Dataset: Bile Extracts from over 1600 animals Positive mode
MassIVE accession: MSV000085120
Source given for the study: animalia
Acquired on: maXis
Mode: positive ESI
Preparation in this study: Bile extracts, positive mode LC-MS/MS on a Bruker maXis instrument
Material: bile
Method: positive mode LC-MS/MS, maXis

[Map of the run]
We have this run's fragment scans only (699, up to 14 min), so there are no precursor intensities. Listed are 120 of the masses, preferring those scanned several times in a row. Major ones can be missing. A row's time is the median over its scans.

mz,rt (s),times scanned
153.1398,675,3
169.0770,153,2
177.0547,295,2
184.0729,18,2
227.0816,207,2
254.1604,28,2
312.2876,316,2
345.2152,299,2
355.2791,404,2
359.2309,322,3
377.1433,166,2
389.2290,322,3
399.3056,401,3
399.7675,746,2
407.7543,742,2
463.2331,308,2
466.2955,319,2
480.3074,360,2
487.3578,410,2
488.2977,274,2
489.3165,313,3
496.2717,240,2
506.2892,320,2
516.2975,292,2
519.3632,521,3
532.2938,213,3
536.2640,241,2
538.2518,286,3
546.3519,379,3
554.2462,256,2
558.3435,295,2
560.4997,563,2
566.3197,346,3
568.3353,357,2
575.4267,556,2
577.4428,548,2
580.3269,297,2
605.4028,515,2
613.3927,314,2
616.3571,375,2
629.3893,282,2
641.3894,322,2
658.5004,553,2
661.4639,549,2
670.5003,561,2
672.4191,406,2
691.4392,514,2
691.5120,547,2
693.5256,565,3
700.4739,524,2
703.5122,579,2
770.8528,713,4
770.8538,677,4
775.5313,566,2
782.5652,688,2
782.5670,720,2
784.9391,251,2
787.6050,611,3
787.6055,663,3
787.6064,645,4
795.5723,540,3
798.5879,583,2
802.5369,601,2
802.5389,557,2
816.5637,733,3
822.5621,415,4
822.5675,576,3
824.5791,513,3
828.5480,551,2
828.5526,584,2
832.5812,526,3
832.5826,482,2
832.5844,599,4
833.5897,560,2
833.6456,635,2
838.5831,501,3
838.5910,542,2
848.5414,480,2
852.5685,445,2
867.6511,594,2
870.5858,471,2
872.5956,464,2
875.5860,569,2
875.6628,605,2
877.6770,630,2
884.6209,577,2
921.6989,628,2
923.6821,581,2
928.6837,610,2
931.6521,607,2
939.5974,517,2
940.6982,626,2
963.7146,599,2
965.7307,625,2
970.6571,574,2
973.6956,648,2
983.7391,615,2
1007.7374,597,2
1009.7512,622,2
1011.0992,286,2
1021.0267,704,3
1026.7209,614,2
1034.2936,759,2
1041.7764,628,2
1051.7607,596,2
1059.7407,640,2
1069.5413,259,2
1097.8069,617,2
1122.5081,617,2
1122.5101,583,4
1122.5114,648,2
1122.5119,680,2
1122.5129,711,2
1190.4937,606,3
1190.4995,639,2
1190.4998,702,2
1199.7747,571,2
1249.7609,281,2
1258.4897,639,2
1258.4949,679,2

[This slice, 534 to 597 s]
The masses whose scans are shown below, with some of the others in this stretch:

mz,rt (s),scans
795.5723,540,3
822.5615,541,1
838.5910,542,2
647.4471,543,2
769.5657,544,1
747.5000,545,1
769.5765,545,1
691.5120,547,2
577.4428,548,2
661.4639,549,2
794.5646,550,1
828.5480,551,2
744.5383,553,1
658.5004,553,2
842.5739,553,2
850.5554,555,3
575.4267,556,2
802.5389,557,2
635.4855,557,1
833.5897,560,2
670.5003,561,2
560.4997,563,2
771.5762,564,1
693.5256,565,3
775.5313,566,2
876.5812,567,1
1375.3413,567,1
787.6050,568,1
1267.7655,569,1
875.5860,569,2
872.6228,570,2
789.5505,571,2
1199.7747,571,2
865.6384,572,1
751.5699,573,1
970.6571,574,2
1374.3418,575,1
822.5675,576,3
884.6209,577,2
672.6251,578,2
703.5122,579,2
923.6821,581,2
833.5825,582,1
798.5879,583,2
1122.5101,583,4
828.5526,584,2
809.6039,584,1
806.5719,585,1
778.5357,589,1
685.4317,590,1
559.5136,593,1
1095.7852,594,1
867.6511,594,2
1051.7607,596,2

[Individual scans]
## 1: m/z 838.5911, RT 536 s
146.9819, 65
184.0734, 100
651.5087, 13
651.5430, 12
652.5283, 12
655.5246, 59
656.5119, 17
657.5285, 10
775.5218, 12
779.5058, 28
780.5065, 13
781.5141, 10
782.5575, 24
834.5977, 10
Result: Assigned product ions: 775.5218 C45H76O8P+, 651.5087 C39H72O5P+. Tentative composition C47H85NO9P+. Estimated probability 0.80. Class: Glycerophospholipids.

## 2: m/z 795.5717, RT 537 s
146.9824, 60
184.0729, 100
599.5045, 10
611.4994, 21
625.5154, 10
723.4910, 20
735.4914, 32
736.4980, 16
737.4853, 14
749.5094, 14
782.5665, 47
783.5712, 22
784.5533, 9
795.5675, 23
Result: Losses from the precursor: C3H9N to 736.4980. Tentative composition C45H81NO8P+.

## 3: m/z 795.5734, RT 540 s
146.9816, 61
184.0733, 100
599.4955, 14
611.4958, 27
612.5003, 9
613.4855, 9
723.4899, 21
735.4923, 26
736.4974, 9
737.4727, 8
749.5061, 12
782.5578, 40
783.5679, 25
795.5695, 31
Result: Tentative composition C45H81NO8P+.

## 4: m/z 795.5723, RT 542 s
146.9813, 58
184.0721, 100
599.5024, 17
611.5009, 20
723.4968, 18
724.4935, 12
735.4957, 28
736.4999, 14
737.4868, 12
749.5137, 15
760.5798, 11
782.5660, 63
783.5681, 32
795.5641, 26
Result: Tentative composition C45H81NO8P+.

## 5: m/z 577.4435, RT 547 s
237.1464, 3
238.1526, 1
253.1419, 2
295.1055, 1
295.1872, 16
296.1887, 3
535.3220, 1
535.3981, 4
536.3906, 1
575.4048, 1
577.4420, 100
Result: Losses from the precursor: C3H6 to 535.3981. Tentative composition C35H61O6+. A better scan would help confirm this.

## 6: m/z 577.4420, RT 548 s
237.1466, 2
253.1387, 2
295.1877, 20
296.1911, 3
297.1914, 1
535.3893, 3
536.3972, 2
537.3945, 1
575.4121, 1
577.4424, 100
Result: Tentative composition C35H61O6+. A better scan would help confirm this. Estimated probability 0.83.

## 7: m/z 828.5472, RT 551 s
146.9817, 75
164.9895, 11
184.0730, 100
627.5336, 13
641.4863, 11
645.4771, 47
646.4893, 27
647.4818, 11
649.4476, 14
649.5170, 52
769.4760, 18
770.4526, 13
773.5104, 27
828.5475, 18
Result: Losses from the precursor: C3H9N to 769.4760. The ion is C46H80NNaO8P+. Estimated probability 0.93. Class: Glycerophospholipids. A better scan would help confirm this.

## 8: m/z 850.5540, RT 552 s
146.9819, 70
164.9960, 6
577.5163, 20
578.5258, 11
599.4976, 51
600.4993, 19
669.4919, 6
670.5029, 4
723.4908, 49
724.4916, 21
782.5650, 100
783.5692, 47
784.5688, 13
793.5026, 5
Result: Tentative composition C45H82NNaO10P+. Another ion of the same compound would help confirm this. Estimated probability 0.59.

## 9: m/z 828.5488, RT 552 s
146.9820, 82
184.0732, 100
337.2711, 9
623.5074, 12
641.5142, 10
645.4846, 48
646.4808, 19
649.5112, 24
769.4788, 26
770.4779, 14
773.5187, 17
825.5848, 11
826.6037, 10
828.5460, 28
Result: Losses from the precursor: C3H9N to 769.4788. The ion is C46H80NNaO8P+. A better scan would help confirm this. Estimated probability 0.95.

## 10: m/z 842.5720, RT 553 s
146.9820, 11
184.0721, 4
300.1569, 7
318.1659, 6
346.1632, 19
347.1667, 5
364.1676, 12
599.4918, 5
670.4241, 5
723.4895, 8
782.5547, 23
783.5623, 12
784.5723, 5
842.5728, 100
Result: Losses from the precursor: C2H4O2 to 782.5547. Tentative composition C47H82NNaO8P+. A better scan would help confirm this. Estimated probability 0.58.

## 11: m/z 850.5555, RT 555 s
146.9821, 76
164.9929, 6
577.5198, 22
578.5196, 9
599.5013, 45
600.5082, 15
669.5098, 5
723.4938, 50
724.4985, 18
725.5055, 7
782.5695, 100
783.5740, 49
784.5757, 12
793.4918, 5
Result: Tentative composition C45H82NNaO10P+. Another ion of the same compound would help confirm this. Estimated probability 0.70.

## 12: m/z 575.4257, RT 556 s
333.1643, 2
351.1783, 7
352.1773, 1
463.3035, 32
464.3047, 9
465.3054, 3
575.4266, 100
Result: Likely formula C33H60O6 ([M+Na]+, ion C33H60NaO6+). A better scan would help confirm this. Estimated probability 0.72.
Possible structures for C33H60O6 [M+Na]+ (probability): tris(2-ethylhexyl) cyclohexane-1,2,4-tricarboxylate, CCCCC(CC)COC(=O)C1CCC(C(=O)OCC(CC)CCCC)C(C(=O)OCC(CC)CCCC)C1, p=22%; tris(2-ethylhexyl) cyclohexane-1,3,5-tricarboxylate, CCCCC(CC)COC(=O)C1CC(C(=O)OCC(CC)CCCC)CC(C(=O)OCC(CC)CCCC)C1, p=7%; tris(2-ethylhexyl) cyclohexane-1,2,3-tricarboxylate, CCCCC(CC)COC(=O)C1CCCC(C(=O)OCC(CC)CCCC)C1C(=O)OCC(CC)CCCC, p=3%; none of these, p=68%

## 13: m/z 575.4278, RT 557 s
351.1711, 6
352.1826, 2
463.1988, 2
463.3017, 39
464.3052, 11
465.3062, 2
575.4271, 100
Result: Tentative composition C33H60NaO6+. A better scan would help confirm this. Estimated probability 0.69.
Possible structures for C33H60O6 [M+Na]+ (probability): tris(2-ethylhexyl) cyclohexane-1,2,4-tricarboxylate, CCCCC(CC)COC(=O)C1CCC(C(=O)OCC(CC)CCCC)C(C(=O)OCC(CC)CCCC)C1, p=9%; tris(2-ethylhexyl) cyclohexane-1,3,5-tricarboxylate, CCCCC(CC)COC(=O)C1CC(C(=O)OCC(CC)CCCC)CC(C(=O)OCC(CC)CCCC)C1, p=4%; tris(6-methylheptyl) cyclohexane-1,2,4-tricarboxylate, CC(C)CCCCCOC(=O)C1CCC(C(=O)OCCCCCC(C)C)C(C(=O)OCCCCCC(C)C)C1, p=4%; tris(6-methylheptyl) cyclohexane-1,3,5-tricarboxylate, CC(C)CCCCCOC(=O)C1CC(C(=O)OCCCCCC(C)C)CC(C(=O)OCCCCCC(C)C)C1, p=3%; tris(2-ethylhexyl) cyclohexane-1,2,3-tricarboxylate, CCCCC(CC)COC(=O)C1CCCC(C(=O)OCC(CC)CCCC)C1C(=O)OCC(CC)CCCC, p=3%; none of these, p=77%

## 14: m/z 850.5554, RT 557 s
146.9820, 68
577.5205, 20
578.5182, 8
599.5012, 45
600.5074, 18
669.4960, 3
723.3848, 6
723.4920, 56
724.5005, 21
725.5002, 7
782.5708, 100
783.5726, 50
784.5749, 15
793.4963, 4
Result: Tentative composition C45H82NNaO10P+. Another ion of the same compound would help confirm this. Estimated probability 0.68.

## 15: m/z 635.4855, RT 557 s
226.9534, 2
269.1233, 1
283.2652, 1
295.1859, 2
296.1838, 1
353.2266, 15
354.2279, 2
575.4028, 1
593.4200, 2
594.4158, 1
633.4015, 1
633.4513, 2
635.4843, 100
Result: Likely formula C36H68O7 ([M+Na]+, ion C36H68NaO7+). A better scan would help confirm this. Estimated probability 0.72.

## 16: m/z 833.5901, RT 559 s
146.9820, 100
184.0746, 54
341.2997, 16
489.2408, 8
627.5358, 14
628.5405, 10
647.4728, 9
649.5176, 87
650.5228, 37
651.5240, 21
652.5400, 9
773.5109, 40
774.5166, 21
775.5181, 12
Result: Losses from the precursor: C3H9N to 774.5166. Tentative composition C48H83NO8P+. The selected precursor is its M+1 isotope peak. Estimated probability 0.69.

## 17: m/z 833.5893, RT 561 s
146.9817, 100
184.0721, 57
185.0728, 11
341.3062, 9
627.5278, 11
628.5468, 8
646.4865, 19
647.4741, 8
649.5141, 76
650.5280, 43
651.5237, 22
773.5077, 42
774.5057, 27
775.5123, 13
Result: Tentative composition C48H83NO8P+. The selected precursor is its M+1 isotope peak. Estimated probability 0.71.

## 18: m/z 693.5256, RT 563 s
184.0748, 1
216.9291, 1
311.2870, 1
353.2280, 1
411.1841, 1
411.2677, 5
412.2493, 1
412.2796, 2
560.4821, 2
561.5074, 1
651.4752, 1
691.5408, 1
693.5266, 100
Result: Reads as inorganic or metal-containing ion. A better scan would help confirm this. Estimated probability 0.77.

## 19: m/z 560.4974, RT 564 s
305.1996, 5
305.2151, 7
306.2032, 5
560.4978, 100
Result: Tentative composition C36H66NO3+. A better scan would help confirm this.

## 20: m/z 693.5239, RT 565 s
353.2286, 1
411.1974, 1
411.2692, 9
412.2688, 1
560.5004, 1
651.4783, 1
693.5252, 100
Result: Reads as inorganic or metal-containing ion. A better scan would help confirm this. Estimated probability 0.78.

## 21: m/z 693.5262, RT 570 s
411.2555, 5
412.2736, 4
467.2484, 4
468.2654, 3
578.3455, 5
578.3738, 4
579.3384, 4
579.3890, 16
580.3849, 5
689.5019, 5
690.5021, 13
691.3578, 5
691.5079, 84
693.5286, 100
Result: Reads as inorganic or metal-containing ion. A better scan would help confirm this. Estimated probability 0.77.

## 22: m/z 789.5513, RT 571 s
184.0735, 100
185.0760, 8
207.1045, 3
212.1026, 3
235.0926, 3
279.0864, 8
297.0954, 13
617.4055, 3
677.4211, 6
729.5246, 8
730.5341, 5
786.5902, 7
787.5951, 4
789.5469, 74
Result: A weak lead: SM 40:8;O3, C45H77N2O7P, [M+H]+. Estimated probability 0.52.

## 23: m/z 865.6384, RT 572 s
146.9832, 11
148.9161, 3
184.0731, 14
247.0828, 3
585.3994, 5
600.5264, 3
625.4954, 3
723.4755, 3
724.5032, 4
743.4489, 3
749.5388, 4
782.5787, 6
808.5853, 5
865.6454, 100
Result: Tentative composition C49H90N2O8P+. Another ion of the same compound would help confirm this. Estimated probability 0.50.

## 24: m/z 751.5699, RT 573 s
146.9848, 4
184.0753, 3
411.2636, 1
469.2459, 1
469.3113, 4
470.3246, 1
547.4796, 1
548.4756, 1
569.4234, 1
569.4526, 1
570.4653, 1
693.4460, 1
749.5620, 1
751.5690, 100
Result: Ranked ion formulas (unconfirmed): C41H81N2NaO6P+, score 0.11. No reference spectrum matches.

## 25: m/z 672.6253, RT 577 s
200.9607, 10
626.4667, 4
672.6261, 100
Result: The ion is C42H83NNaO3+. Another ion of the same compound would help confirm this.

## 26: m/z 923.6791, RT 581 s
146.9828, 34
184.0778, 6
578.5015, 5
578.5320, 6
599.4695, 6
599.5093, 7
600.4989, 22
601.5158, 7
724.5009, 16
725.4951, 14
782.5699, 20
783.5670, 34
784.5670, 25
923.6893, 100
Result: Fragments: 783.5670 C43H80N2O8P+, 782.5699 C44H81NO8P+, 600.4989 C38H66NO4+, 578.5320 C40H68NO+. A weak lead: PC 44:6;O, C52H92NO9P, [M+NH4]+. Estimated probability 0.59.

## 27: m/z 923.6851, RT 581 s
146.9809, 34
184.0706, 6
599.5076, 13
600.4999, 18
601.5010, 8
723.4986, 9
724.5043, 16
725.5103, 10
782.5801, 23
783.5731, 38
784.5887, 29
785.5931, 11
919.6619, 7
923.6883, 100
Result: Fragments: 784.5887 C44H83NO8P+, 725.5103 C41H74O8P+, 723.4986 C41H72O8P+, 600.4999 C38H66NO4+. A weak lead: PC 44:6;O, C52H92NO9P, [M+NH4]+. Estimated probability 0.61.

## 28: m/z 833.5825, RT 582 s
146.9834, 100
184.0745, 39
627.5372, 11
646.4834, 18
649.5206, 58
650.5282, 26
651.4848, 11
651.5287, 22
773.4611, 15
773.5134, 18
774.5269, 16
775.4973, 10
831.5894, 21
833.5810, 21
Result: A weak lead: PC 40:7, C48H82NO8P, [M+H]+. The selected precursor is its M+1 isotope peak. Estimated probability 0.62.

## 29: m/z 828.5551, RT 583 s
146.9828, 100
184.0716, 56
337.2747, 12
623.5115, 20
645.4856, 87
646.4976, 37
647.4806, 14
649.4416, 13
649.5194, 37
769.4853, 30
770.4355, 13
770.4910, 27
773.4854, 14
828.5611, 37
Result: Losses from the precursor: C3H9N to 769.4853. The ion is C46H80NNaO8P+. A better scan would help confirm this. Estimated probability 0.91.

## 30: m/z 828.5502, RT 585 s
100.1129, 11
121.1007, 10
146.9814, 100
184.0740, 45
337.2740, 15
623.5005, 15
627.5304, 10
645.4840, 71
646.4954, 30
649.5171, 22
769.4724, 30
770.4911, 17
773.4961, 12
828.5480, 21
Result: Fragment formulas: 769.4724 C43H71NaO8P+, 121.1007 C9H13+, 100.1129 C6H14N+. A weak lead: PC O-38:7;O, C46H80NO8P, [M+Na]+. Estimated probability 0.59.

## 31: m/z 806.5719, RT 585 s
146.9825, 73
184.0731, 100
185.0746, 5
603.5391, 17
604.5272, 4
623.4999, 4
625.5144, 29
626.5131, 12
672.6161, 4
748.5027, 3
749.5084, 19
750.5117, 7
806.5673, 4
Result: Elutes with scan 30, and together they fit one molecule, C46H80NO8P, as [M+Na]+ there and [M+H]+ here. Losses from the precursor: C6H12O6 to 626.5131. Fragments: 749.5084 C43H74O8P+, 604.5272 C38H70NO4+, 603.5391 C39H71O4+. A weak lead: PC 38:6, C46H80NO8P, [M+H]+. Estimated probability 0.59.

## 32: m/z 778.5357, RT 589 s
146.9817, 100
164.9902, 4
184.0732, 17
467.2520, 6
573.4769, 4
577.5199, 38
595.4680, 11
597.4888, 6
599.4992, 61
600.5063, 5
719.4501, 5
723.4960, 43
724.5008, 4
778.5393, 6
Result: Tentative composition C44H77NO8P+. Estimated probability 0.87. Class: Glycerophospholipids. A better scan would help confirm this.

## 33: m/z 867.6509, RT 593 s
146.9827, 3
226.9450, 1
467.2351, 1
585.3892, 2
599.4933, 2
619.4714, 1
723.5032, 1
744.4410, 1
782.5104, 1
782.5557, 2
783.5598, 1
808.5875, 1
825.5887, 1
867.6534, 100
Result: Tentative composition C49H92N2O8P+.

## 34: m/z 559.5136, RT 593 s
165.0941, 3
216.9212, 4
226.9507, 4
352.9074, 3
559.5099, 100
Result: Reads as inorganic or metal-containing ion. A better scan would help confirm this. Estimated probability 0.75.

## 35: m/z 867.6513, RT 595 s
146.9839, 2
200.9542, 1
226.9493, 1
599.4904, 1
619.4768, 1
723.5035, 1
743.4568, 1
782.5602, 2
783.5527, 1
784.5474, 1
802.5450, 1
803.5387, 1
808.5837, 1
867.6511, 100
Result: Losses from the precursor: C3H9N to 808.5837. Tentative composition C49H92N2O8P+.

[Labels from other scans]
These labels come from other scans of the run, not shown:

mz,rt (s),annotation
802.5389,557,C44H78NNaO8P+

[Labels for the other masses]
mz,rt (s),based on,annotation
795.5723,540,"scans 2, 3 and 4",perhaps an isotope peak of C45H81NO8P+
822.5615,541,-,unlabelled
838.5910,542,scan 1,tentatively C47H85NO9P+
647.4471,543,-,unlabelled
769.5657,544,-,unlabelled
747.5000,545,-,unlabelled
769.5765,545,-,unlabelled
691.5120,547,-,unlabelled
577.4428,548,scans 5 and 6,tentatively C35H61O6+
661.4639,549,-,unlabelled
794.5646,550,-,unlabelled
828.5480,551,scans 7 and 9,probably C46H80NNaO8P+
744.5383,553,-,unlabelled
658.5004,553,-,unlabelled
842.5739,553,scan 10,tentatively C47H82NNaO8P+
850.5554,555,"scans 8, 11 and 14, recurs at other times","tentatively C45H82NNaO10P+ (perhaps background, or a peak's tail)"
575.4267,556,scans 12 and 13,probably C33H60O6 [M+Na]+
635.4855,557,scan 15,probably C36H68O7 [M+Na]+
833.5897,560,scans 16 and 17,perhaps an isotope peak of C48H83NO8P+
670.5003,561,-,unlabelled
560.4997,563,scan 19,tentatively C36H66NO3+
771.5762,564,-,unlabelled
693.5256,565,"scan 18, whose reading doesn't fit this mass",unlabelled
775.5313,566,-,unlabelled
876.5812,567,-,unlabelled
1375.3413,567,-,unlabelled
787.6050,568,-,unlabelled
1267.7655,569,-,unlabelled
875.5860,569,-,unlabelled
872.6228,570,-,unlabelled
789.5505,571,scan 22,"tentatively SM 40:8;O3, C45H77N2O7P [M+H]+"
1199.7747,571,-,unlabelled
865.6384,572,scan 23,tentatively C49H90N2O8P+
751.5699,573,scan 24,unlabelled
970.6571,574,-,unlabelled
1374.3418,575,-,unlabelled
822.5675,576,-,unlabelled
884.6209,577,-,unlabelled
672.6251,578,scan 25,probably C42H83NNaO3+
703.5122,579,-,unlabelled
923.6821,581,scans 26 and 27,"tentatively PC 44:6;O, C52H92NO9P [M+NH4]+"
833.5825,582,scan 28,perhaps an isotope peak of C48H83NO8P+
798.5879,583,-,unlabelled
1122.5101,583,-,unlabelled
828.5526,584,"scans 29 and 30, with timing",probably [M+Na]+ of the molecule that gives 806.5719 (tentatively PC 38:6)
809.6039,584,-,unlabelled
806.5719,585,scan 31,"tentatively PC 38:6, C46H80NO8P [M+H]+"
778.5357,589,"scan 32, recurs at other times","tentatively C44H77NO8P+ (perhaps background, or a peak's tail)"
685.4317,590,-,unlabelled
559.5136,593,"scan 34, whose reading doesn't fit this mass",unlabelled
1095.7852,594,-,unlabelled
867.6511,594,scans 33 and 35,tentatively C49H92N2O8P+
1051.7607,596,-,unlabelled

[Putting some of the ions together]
- At 585 s, 2 masses probably come from one molecule, tentatively PC 38:6 (C46H80NO8P): 806.5719 [M+H]+ and 828.5526 [M+Na]+.